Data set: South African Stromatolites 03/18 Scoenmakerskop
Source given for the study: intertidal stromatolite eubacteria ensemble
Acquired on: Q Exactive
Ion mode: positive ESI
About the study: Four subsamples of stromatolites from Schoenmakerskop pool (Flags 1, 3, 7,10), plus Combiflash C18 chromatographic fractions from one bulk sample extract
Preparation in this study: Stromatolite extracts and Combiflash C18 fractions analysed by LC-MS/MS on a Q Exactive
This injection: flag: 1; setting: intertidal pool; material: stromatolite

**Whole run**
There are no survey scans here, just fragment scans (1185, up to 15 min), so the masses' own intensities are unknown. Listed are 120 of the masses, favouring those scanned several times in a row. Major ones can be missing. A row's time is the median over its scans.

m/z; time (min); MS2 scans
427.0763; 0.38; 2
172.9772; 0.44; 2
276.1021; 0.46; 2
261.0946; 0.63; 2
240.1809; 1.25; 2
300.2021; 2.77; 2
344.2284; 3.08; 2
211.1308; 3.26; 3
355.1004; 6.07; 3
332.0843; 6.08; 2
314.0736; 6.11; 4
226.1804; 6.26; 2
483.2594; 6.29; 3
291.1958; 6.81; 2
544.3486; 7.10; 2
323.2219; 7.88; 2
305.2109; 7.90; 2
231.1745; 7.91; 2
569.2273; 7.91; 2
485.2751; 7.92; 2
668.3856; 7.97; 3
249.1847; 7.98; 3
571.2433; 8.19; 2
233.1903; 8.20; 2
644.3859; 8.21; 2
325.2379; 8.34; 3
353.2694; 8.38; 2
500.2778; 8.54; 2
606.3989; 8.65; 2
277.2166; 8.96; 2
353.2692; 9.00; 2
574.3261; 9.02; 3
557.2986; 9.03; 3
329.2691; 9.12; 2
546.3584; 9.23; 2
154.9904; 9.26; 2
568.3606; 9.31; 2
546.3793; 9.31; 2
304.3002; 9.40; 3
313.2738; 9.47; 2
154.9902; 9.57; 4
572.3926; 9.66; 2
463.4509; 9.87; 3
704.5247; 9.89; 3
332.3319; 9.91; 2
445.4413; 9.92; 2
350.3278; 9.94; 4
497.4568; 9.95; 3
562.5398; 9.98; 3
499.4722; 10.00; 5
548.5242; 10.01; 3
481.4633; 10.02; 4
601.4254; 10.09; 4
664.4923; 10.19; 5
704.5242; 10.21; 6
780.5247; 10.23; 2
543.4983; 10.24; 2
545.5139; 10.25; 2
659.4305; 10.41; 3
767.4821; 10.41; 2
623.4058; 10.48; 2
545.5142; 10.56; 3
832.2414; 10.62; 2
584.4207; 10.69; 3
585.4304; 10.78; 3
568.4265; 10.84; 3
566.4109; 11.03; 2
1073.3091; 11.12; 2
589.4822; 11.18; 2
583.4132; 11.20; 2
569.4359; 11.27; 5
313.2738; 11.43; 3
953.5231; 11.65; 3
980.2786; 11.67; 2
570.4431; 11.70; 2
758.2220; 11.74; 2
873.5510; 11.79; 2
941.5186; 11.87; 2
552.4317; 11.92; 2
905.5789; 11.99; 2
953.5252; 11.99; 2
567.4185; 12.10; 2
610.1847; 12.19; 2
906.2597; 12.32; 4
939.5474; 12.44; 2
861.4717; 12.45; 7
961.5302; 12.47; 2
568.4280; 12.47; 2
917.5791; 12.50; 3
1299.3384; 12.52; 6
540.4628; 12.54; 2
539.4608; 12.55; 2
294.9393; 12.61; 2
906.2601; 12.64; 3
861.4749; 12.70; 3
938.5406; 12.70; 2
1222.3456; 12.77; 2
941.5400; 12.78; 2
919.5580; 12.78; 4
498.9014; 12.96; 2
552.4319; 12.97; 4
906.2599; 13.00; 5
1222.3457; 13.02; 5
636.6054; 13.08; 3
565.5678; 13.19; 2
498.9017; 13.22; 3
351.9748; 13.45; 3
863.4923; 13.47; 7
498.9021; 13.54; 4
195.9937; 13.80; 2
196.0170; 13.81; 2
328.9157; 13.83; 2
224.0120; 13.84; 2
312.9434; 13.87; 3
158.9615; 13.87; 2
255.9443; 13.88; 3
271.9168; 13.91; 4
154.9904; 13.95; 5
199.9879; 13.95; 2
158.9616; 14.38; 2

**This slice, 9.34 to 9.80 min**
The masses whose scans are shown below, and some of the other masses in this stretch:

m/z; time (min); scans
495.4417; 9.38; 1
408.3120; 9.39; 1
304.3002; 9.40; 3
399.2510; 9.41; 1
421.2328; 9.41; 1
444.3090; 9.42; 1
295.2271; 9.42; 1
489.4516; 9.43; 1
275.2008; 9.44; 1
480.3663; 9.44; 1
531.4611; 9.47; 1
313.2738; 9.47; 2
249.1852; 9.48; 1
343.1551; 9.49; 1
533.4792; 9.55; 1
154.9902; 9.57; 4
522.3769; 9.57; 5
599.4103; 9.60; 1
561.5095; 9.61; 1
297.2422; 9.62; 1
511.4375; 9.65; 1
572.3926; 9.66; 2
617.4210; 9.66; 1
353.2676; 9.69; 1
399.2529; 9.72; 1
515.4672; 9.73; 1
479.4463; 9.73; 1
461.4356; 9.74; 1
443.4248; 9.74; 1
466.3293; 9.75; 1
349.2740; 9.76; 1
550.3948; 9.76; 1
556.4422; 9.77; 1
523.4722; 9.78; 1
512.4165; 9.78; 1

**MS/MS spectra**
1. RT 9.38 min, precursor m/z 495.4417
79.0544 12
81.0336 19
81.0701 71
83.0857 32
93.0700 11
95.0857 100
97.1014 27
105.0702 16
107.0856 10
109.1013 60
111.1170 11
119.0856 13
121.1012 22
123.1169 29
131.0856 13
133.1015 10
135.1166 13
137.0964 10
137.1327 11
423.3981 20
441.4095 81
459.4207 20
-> The ion is C31H59O4+. Class: Fatty Acyls.
Peaks: 79.0544 = C6H7+; 81.0336 = C5H5O+; 81.0701 = C6H9+; 83.0857 = C6H11+; 93.0700 = C7H9+; 95.0857 = C7H11+; 97.1014 = C7H13+; 105.0702 = C8H9+; 107.0856 = C8H11+; 109.1013 = C8H13+; 111.1170 = C8H15+; 119.0856 = C9H11+; 121.1012 = C9H13+; 123.1169 = C9H15+; 131.0856 = C10H11+; 133.1015 = C10H13+; 135.1166 = C10H15+; 137.0964 = C9H13O+; 137.1327 = C10H17+; 423.3981 = C31H51+; 441.4095 = C31H53O+; 459.4207 = C31H55O2+

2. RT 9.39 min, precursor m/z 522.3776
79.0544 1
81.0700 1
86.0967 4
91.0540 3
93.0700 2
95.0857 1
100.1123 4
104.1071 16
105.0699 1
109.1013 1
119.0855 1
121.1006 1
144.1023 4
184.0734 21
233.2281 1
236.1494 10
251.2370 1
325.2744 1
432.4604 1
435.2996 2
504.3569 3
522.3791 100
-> Lipid: LDGTS 20:4 (C30H51NO6, [M+H]+).
Peaks: 79.0544 = C6H7+; 81.0700 = C6H9+; 91.0540 = C7H7+; 93.0700 = C7H9+; 95.0857 = C7H11+; 100.1123 = C6H14N+; 105.0699 = C8H9+; 109.1013 = C8H13+; 119.0855 = C9H11+; 121.1006 = C9H13+; 144.1023 = C7H14NO2+; 236.1494 = C10H22NO5+; 251.2370 = C17H31O+; 522.3791 = C30H52NO6+ precursor

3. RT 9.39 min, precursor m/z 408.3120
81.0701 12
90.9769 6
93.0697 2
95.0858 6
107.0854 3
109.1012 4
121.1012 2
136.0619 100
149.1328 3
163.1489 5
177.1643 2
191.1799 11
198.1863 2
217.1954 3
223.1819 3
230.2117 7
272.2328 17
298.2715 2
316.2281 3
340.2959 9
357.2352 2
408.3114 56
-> Ion C25H38N5+, likely [M+H]+ of C25H37N5; structure open.
Peaks: 81.0701 = C6H9+; 95.0858 = C7H11+; 136.0619 = C5H6N5+; 163.1489 = C12H19+; 191.1799 = C14H23+; 408.3114 = C25H38N5+ precursor
Possible structures for C25H37N5 [M+H]+ (probability): C=C1CCC2C(C)(C)CCCC2(C)C1CCC(C)=CCn1cnc2ncnc(N)c21 (in silico) 0.07; CC(C)=CCCC(C)=CCCC(C)=CCCC(C)=CCn1cnc2ncnc(N)c21 0.05; CC(=CCn1cnc2ncnc(N)c21)CCC1(C)C(C)CCC2(C)C(C)=CCCC21 (in silico) 0.04; CC(=CCn1cnc2ncnc(N)c21)CCC1(C)C2=CCCC(C)(C)C2CCC1C (in silico) 0.03; other 0.81

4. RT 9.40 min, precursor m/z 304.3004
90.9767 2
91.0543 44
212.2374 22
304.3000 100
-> [M]+ of C21H38N: Benzododecinium, CCCCCCCCCCCC[N+](C)(C)Cc1ccccc1, or an isomer much like it. Class: Benzene and substituted derivatives.
Peaks: 91.0543 = C7H7+; 212.2374 = C14H30N+; 304.3000 = C21H38N+ precursor
Possible structures for C21H38N [M]+ (probability): Benzododecinium, CCCCCCCCCCCC[N+](C)(C)Cc1ccccc1 0.49; other 0.51

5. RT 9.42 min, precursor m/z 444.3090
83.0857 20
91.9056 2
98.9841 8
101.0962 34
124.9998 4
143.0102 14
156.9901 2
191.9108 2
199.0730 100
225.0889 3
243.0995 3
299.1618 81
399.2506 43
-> Ion C20H47NO7P+, likely [M+NH4]+ of C20H43O7P; structure open.
Peaks: 83.0857 = C6H11+; 98.9841 = H4O4P+; 101.0962 = C6H13O+; 143.0102 = C2H8O5P+; 199.0730 = C6H16O5P+; 299.1618 = C12H28O6P+; 399.2506 = C18H40O7P+
Possible structures for C20H43O7P [M+NH4]+ (probability): CCCCCCOCCOP(=O)(OCCOCCCC)OCCOCCCC (in silico) 0.10; other 0.90

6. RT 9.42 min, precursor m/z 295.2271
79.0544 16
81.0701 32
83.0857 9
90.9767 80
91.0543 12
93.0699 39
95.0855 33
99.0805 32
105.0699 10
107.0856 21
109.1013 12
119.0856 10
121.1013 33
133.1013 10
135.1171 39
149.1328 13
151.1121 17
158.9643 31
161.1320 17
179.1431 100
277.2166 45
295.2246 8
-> Ion C18H31O3+, likely [M+H]+ of C18H30O3; structure open.
Peaks: 79.0544 = C6H7+; 81.0701 = C6H9+; 83.0857 = C6H11+; 91.0543 = C7H7+; 93.0699 = C7H9+; 95.0855 = C7H11+; 99.0805 = C6H11O+; 105.0699 = C8H9+; 107.0856 = C8H11+; 109.1013 = C8H13+; 119.0856 = C9H11+; 121.1013 = C9H13+; 133.1013 = C10H13+; 135.1171 = C10H15+; 149.1328 = C11H17+; 151.1121 = C10H15O+; 161.1320 = C12H17+; 179.1431 = C12H19O+; 277.2166 = C18H29O2+; 295.2246 = C18H31O3+ precursor

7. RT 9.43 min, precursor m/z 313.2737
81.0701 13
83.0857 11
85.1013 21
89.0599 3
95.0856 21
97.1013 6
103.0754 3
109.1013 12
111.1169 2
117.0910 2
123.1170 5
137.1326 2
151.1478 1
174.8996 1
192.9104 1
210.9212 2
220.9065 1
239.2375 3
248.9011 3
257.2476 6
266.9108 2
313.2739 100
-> Likely the lipid MG 16:0 (C19H38O4, [M+H-H2O]+).
Peaks: 81.0701 = C6H9+; 83.0857 = C6H11+; 85.1013 = C6H13+; 95.0856 = C7H11+; 97.1013 = C7H13+; 103.0754 = C5H11O2+; 109.1013 = C8H13+; 111.1169 = C8H15+; 117.0910 = C6H13O2+; 123.1170 = C9H15+; 137.1326 = C10H17+; 151.1478 = C11H19+; 239.2375 = C16H31O+; 257.2476 = C16H33O2+; 313.2739 = C19H37O3+ precursor

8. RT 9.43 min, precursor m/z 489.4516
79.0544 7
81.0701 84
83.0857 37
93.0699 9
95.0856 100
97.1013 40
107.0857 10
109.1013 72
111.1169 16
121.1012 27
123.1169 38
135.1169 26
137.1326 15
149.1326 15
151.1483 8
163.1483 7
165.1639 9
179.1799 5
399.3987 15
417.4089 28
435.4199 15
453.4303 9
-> Ion C29H61O5+, likely [M+H]+ of C29H60O5; structure open. Class: Fatty Acyls.
Peaks: 79.0544 = C6H7+; 81.0701 = C6H9+; 83.0857 = C6H11+; 93.0699 = C7H9+; 95.0856 = C7H11+; 97.1013 = C7H13+; 107.0857 = C8H11+; 109.1013 = C8H13+; 111.1169 = C8H15+; 121.1012 = C9H13+; 123.1169 = C9H15+; 135.1169 = C10H15+; 137.1326 = C10H17+; 149.1326 = C11H17+; 151.1483 = C11H19+; 163.1483 = C12H19+; 165.1639 = C12H21+; 179.1799 = C13H23+; 399.3987 = C29H51+; 417.4089 = C29H53O+; 435.4199 = C29H55O2+; 453.4303 = C29H57O3+

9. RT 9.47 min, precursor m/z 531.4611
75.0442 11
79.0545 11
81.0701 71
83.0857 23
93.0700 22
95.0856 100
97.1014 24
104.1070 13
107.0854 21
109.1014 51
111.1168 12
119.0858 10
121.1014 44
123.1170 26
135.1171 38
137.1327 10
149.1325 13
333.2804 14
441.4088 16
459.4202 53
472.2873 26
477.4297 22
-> Ion C31H63O6+, likely [M+H]+ of C31H62O6; structure open.
Peaks: 75.0442 = C3H7O2+; 79.0545 = C6H7+; 81.0701 = C6H9+; 83.0857 = C6H11+; 93.0700 = C7H9+; 95.0856 = C7H11+; 97.1014 = C7H13+; 107.0854 = C8H11+; 109.1014 = C8H13+; 111.1168 = C8H15+; 119.0858 = C9H11+; 121.1014 = C9H13+; 123.1170 = C9H15+; 135.1171 = C10H15+; 137.1327 = C10H17+; 149.1325 = C11H17+; 441.4088 = C31H53O+; 459.4202 = C31H55O2+; 477.4297 = C31H57O3+
Possible structures for C31H62O6 [M+H]+ (probability): 2-[1,2,2,3,3-pentakis(2-hydroxyethyl)cyclononadecyl]ethanol, OCCC1(CCO)CCCCCCCCCCCCCCCCC(CCO)(CCO)C1(CCO)CCO 0.10; [1,2,2,3,3-pentakis(hydroxymethyl)cyclopentacosyl]methanol, OCC1(CO)CCCCCCCCCCCCCCCCCCCCCCC(CO)(CO)C1(CO)CO 0.09; other 0.81

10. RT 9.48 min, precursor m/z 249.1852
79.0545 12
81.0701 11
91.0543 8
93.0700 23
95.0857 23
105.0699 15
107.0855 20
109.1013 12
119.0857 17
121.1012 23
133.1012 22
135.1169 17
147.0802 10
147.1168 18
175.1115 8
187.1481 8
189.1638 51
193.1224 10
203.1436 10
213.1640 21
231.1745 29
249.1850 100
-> The ion is C16H25O2+.
Peaks: 79.0545 = C6H7+; 81.0701 = C6H9+; 91.0543 = C7H7+; 93.0700 = C7H9+; 95.0857 = C7H11+; 105.0699 = C8H9+; 107.0855 = C8H11+; 109.1013 = C8H13+; 119.0857 = C9H11+; 121.1012 = C9H13+; 133.1012 = C10H13+; 135.1169 = C10H15+; 147.0802 = C10H11O+; 147.1168 = C11H15+; 175.1115 = C12H15O+; 187.1481 = C14H19+; 189.1638 = C14H21+; 193.1224 = C12H17O2+; 203.1436 = C14H19O+; 213.1640 = C16H21+; 231.1745 = C16H23O+; 249.1850 = C16H25O2+ precursor

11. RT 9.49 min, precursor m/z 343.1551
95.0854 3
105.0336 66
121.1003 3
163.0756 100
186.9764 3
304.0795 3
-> [M+H]+ of C20H22O5; best candidate, uncertain: Di(propylene glycol) dibenzoate, CC(COCC(C)OC(=O)c1ccccc1)OC(=O)c1ccccc1. Class: Benzene and substituted derivatives.
Peaks: 105.0336 = C7H5O+; 163.0756 = C10H11O2+
Possible structures for C20H22O5 [M+H]+ (probability): Di(propylene glycol) dibenzoate, CC(COCC(C)OC(=O)c1ccccc1)OC(=O)c1ccccc1 0.60; 2-(2-benzoyloxypropoxy)propyl benzoate, CC(COC(=O)c1ccccc1)OCC(C)OC(=O)c1ccccc1 0.11; 3-(3-benzoyloxypropoxy)propyl benzoate, O=C(OCCCOCCCOC(=O)c1ccccc1)c1ccccc1 0.10; 2-(1-benzoyloxypropan-2-yloxy)propyl benzoate, CC(COC(=O)c1ccccc1)OC(C)COC(=O)c1ccccc1 0.09; other 0.10

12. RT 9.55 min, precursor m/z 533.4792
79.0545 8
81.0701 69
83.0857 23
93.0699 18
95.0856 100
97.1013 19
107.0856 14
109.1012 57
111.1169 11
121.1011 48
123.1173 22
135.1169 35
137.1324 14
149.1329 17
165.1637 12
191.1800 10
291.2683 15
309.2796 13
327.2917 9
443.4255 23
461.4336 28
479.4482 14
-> Ion C31H65O6+, likely [M+H]+ of C31H64O6; structure open.
Peaks: 79.0545 = C6H7+; 81.0701 = C6H9+; 83.0857 = C6H11+; 93.0699 = C7H9+; 95.0856 = C7H11+; 97.1013 = C7H13+; 107.0856 = C8H11+; 109.1012 = C8H13+; 111.1169 = C8H15+; 121.1011 = C9H13+; 123.1173 = C9H15+; 135.1169 = C10H15+; 137.1324 = C10H17+; 149.1329 = C11H17+; 165.1637 = C12H21+; 191.1800 = C14H23+; 291.2683 = C20H35O+; 443.4255 = C31H55O+; 479.4482 = C31H59O3+

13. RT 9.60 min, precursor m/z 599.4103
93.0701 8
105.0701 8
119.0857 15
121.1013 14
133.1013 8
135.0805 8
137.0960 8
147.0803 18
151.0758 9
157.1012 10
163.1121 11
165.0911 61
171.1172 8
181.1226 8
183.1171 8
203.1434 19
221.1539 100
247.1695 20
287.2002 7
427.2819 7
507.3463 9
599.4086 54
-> Ion formula probably C40H55O4+.
Peaks: 93.0701 = C7H9+; 105.0701 = C8H9+; 119.0857 = C9H11+; 121.1013 = C9H13+; 133.1013 = C10H13+; 135.0805 = C9H11O+; 137.0960 = C9H13O+; 147.0803 = C10H11O+; 151.0758 = C9H11O2+; 157.1012 = C12H13+; 163.1121 = C11H15O+; 165.0911 = C10H13O2+; 171.1172 = C13H15+; 181.1226 = C11H17O2+; 183.1171 = C14H15+; 203.1434 = C14H19O+; 221.1539 = C14H21O2+; 247.1695 = C16H23O2+; 287.2002 = C19H27O2+; 507.3463 = C33H47O4+; 599.4086 = C40H55O4+ precursor

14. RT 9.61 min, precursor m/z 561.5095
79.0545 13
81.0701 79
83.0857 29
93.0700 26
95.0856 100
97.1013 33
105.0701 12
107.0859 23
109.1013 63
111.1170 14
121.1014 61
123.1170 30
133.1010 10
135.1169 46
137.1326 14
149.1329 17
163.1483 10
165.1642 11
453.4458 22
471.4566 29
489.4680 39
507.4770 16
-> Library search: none. Candidate ion formulas, none certain: C33H69O6+ 0.69. If right, neutral C33H68O6, [M+H]+. If C33H69O6+: peaks explained: 507.4770 C33H63O3+, 489.4680 C33H61O2+, 471.4566 C33H59O+, 165.1642 C12H21+, 163.1483 C12H19+, 149.1329 C11H17+, 137.1326 C10H17+, 135.1169 C10H15+, 133.1010 C10H13+, 123.1170 C9H15+, 121.1014 C9H13+, 111.1170 C8H15+, 109.1013 C8H13+, 107.0859 C8H11+, 105.0701 C8H9+, 97.1013 C7H13+, 95.0856 C7H11+, 93.0700 C7H9+, 83.0857 C6H11+, 81.0701 C6H9+, 79.0545 C6H7+. Losses from the precursor: 3 H2O to 507.4770.

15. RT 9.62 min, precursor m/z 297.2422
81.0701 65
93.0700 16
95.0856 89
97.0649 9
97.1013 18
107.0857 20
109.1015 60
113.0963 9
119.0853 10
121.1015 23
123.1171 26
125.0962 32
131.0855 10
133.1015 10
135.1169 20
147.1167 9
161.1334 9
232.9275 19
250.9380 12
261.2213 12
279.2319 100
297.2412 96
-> The ion is C18H33O3+.
Peaks: 81.0701 = C6H9+; 93.0700 = C7H9+; 95.0856 = C7H11+; 97.0649 = C6H9O+; 97.1013 = C7H13+; 107.0857 = C8H11+; 109.1015 = C8H13+; 113.0963 = C7H13O+; 119.0853 = C9H11+; 121.1015 = C9H13+; 123.1171 = C9H15+; 125.0962 = C8H13O+; 131.0855 = C10H11+; 133.1015 = C10H13+; 135.1169 = C10H15+; 147.1167 = C11H15+; 161.1334 = C12H17+; 261.2213 = C18H29O+; 279.2319 = C18H31O2+; 297.2412 = C18H33O3+ precursor

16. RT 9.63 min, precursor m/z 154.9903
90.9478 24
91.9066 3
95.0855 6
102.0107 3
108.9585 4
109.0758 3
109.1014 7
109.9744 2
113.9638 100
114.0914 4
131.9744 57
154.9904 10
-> Reads as iron adduct ion (FeC4H7N2O+).

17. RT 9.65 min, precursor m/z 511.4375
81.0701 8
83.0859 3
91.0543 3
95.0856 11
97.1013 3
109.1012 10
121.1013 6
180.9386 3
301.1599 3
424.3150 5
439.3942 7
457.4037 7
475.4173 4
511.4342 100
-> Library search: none. Candidate ion formulas, none certain: C31H59O5+ 0.42. Losses from the precursor: 2 H2O to 475.4173. Small ions: 121.1013 C9H13+, 109.1012 C8H13+, 97.1013 C7H13+, 95.0856 C7H11+, 91.0543 C7H7+, 83.0859 C6H11+, 81.0701 C6H9+. Commonly read as 91.0543 (benzyl or tropylium), though other structures fit.

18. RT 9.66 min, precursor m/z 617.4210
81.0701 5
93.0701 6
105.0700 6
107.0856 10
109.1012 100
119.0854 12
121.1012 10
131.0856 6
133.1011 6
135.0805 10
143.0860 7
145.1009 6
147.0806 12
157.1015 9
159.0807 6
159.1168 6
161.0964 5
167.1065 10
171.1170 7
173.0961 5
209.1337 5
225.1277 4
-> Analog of Fucoxanthin (CC(=O)OC1CC(C)(C)C(=C=CC(C)=CC=CC(C)=CC=CC=C(C)C=CC=C(C)C(=O)CC23OC2(C)CC(O)CC3(C)C)C(C)(O)C1); mass difference -42.0106, -C2H2O. Likely C40H56O5, observed as [M+H]+. Treat the relationship as a lead only.
Peaks: 81.0701 = C6H9+; 93.0701 = C7H9+; 105.0700 = C8H9+; 107.0856 = C8H11+; 109.1012 = C8H13+; 119.0854 = C9H11+; 121.1012 = C9H13+; 131.0856 = C10H11+; 133.1011 = C10H13+; 135.0805 = C9H11O+; 143.0860 = C11H11+; 145.1009 = C11H13+; 147.0806 = C10H11O+; 157.1015 = C12H13+; 159.0807 = C11H11O+; 159.1168 = C12H15+; 161.0964 = C11H13O+; 171.1170 = C13H15+; 173.0961 = C12H13O+

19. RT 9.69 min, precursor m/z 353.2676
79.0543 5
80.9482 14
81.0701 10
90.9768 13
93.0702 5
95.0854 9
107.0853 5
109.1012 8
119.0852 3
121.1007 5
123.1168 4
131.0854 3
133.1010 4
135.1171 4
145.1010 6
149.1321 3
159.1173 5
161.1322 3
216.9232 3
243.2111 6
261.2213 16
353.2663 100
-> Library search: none. No confident formula. Small ions: 161.1322 C12H17+, 149.1321 C11H17+, 145.1010 C11H13+, 135.1171 C10H15+, 133.1010 C10H13+, 131.0854 C10H11+, 123.1168 C9H15+, 121.1007 C9H13+, 119.0852 C9H11+, 109.1012 C8H13+, 107.0853 C8H11+, 95.0854 C7H11+, 93.0702 C7H9+, 81.0701 C6H9+, 79.0543 C6H7+.

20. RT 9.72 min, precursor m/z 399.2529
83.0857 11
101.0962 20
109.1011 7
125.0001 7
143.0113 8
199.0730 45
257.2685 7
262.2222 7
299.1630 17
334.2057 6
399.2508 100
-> Likely Tri(butoxyethyl)phosphate, CCCCOCCOP(=O)(OCCOCCCC)OCCOCCCC or a close isomer (C18H39O7P, [M+H]+). Class: Organic phosphoric acids and derivatives.
Peaks: 83.0857 = C6H11+; 101.0962 = C6H13O+; 109.1011 = C8H13+; 125.0001 = C2H6O4P+; 143.0113 = C2H8O5P+; 199.0730 = C6H16O5P+; 299.1630 = C12H28O6P+; 399.2508 = C18H40O7P+ precursor
Possible structures for C18H39O7P [M+H]+ (probability): Tri(butoxyethyl)phosphate, CCCCOCCOP(=O)(OCCOCCCC)OCCOCCCC 0.43; other 0.57

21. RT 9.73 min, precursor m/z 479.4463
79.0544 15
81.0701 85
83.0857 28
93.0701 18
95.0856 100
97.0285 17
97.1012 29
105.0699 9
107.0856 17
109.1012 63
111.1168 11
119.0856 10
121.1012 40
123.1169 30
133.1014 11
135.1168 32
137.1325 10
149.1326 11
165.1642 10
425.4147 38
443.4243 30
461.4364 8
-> The ion is C31H59O3+.
Peaks: 79.0544 = C6H7+; 81.0701 = C6H9+; 83.0857 = C6H11+; 93.0701 = C7H9+; 95.0856 = C7H11+; 97.0285 = C5H5O2+; 97.1012 = C7H13+; 105.0699 = C8H9+; 107.0856 = C8H11+; 109.1012 = C8H13+; 111.1168 = C8H15+; 119.0856 = C9H11+; 121.1012 = C9H13+; 123.1169 = C9H15+; 133.1014 = C10H13+; 135.1168 = C10H15+; 137.1325 = C10H17+; 149.1326 = C11H17+; 165.1642 = C12H21+; 425.4147 = C31H53+; 443.4243 = C31H55O+; 461.4364 = C31H57O2+

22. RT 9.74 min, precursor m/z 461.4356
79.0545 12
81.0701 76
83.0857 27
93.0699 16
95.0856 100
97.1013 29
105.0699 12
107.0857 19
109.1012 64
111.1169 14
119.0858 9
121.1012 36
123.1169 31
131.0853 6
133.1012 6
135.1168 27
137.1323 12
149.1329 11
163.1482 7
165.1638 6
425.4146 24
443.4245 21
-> The ion is C31H57O2+.
Peaks: 79.0545 = C6H7+; 81.0701 = C6H9+; 83.0857 = C6H11+; 93.0699 = C7H9+; 95.0856 = C7H11+; 97.1013 = C7H13+; 105.0699 = C8H9+; 107.0857 = C8H11+; 109.1012 = C8H13+; 111.1169 = C8H15+; 119.0858 = C9H11+; 121.1012 = C9H13+; 123.1169 = C9H15+; 131.0853 = C10H11+; 133.1012 = C10H13+; 135.1168 = C10H15+; 137.1323 = C10H17+; 149.1329 = C11H17+; 163.1482 = C12H19+; 165.1638 = C12H21+; 425.4146 = C31H53+; 443.4245 = C31H55O+

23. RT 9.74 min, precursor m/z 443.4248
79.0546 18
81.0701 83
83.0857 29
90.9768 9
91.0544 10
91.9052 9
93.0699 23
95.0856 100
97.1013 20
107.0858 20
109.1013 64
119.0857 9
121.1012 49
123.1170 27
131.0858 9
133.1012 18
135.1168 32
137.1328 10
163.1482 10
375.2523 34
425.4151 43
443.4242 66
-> The ion is C31H55O+. This ion alone may not settle the call.
Peaks: 79.0546 = C6H7+; 81.0701 = C6H9+; 83.0857 = C6H11+; 91.0544 = C7H7+; 93.0699 = C7H9+; 95.0856 = C7H11+; 97.1013 = C7H13+; 107.0858 = C8H11+; 109.1013 = C8H13+; 119.0857 = C9H11+; 121.1012 = C9H13+; 123.1170 = C9H15+; 131.0858 = C10H11+; 133.1012 = C10H13+; 135.1168 = C10H15+; 137.1328 = C10H17+; 163.1482 = C12H19+; 425.4151 = C31H53+; 443.4242 = C31H55O+ precursor

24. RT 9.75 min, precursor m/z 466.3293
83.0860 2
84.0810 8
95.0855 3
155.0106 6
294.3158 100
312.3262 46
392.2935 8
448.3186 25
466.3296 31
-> Ion C23H49NO6P+, likely [M+H]+ of C23H48NO6P; structure open. Class: Glycerophospholipids.
Peaks: 84.0810 = C5H10N+; 155.0106 = C3H8O5P+; 294.3158 = C20H40N+; 312.3262 = C20H42NO+; 392.2935 = C20H43NO4P+; 448.3186 = C23H47NO5P+; 466.3296 = C23H49NO6P+ precursor

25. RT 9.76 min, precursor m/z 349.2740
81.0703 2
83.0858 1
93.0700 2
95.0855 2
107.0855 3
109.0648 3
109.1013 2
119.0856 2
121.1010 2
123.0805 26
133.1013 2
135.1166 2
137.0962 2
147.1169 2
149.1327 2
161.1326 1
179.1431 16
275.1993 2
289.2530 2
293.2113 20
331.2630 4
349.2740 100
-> Ion C22H37O3+, likely [M+H]+ of C22H36O3; structure open.
Peaks: 81.0703 = C6H9+; 83.0858 = C6H11+; 93.0700 = C7H9+; 95.0855 = C7H11+; 107.0855 = C8H11+; 109.0648 = C7H9O+; 109.1013 = C8H13+; 119.0856 = C9H11+; 121.1010 = C9H13+; 123.0805 = C8H11O+; 133.1013 = C10H13+; 135.1166 = C10H15+; 137.0962 = C9H13O+; 147.1169 = C11H15+; 149.1327 = C11H17+; 161.1326 = C12H17+; 179.1431 = C12H19O+; 289.2530 = C20H33O+; 293.2113 = C18H29O3+; 331.2630 = C22H35O2+; 349.2740 = C22H37O3+ precursor
Possible structures for C22H36O3 [M+H]+ (probability): 12,15-Epoxy-13,14-dimethyleicosa-10,12,14-trienoic acid, CCCCCc1oc(C=CCCCCCCCCC(=O)O)c(C)c1C 0.26; other 0.74

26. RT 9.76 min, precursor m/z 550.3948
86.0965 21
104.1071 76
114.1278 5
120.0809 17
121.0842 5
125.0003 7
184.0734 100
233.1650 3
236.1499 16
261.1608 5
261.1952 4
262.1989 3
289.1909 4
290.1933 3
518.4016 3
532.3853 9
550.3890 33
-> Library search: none. No confident formula. Small ions: 120.0809 C8H10N+, 104.1071 C5H14NO+, 86.0965 C5H12N+. Commonly read as 120.0809 (phenylalanine immonium), 104.1071 (choline), though other structures fit.

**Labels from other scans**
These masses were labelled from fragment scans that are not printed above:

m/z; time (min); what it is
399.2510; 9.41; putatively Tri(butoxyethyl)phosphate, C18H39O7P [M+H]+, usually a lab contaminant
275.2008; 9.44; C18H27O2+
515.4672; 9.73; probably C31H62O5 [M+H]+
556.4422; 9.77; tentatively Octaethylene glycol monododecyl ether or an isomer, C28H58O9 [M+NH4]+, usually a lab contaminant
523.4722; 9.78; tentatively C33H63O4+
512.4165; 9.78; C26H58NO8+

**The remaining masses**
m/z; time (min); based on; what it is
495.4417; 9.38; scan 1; C31H59O4+
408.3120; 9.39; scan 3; probably C25H37N5 [M+H]+
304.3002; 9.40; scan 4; Benzododecinium or an isomer, C21H38N [M]+, usually a lab contaminant
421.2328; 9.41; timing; probably [M+Na]+ of the molecule that gives 399.2510 (putatively Tri(butoxyethyl)phosphate), usually a lab contaminant
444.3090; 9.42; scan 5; probably C20H43O7P [M+NH4]+
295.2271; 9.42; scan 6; probably C18H30O3 [M+H]+
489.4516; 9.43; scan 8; probably C29H60O5 [M+H]+
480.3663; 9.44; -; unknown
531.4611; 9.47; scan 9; probably C31H62O6 [M+H]+
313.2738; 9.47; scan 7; likely MG 16:0, C19H38O4 [M+H-H2O]+
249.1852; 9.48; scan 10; C16H25O2+
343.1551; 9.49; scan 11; tentatively Di(propylene glycol) dibenzoate, C20H22O5 [M+H]+, usually a lab contaminant
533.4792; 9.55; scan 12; probably C31H64O6 [M+H]+
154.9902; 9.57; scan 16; probably an iron adduct ion
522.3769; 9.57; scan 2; LDGTS 20:4, C30H51NO6 [M+H]+
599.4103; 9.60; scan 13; tentatively C40H55O4+
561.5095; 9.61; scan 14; unknown
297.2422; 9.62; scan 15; C18H33O3+
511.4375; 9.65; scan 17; unknown
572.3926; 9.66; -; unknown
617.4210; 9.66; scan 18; probably C40H56O5 [M+H]+
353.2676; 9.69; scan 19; unknown
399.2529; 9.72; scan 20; likely Tri(butoxyethyl)phosphate or an isomer, C18H39O7P [M+H]+, usually a lab contaminant
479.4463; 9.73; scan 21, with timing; probably [M+H-2H2O]+ of the molecule that gives 515.4672 (C31H62O5)
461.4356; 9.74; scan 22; C31H57O2+
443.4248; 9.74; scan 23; probably C31H55O+
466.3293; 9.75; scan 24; probably C23H48NO6P [M+H]+
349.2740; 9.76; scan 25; probably C22H36O3 [M+H]+
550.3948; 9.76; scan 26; unknown

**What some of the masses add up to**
- At 9.41 min, 2 masses probably come from one molecule, putatively Tri(butoxyethyl)phosphate (C18H39O7P), usually a lab contaminant: 399.2510 [M+H]+ and 421.2328 [M+Na]+.
- At 9.73 min, 2 masses probably come from one molecule, C31H62O5: 515.4672 [M+H]+ and 479.4463 [M+H-2H2O]+.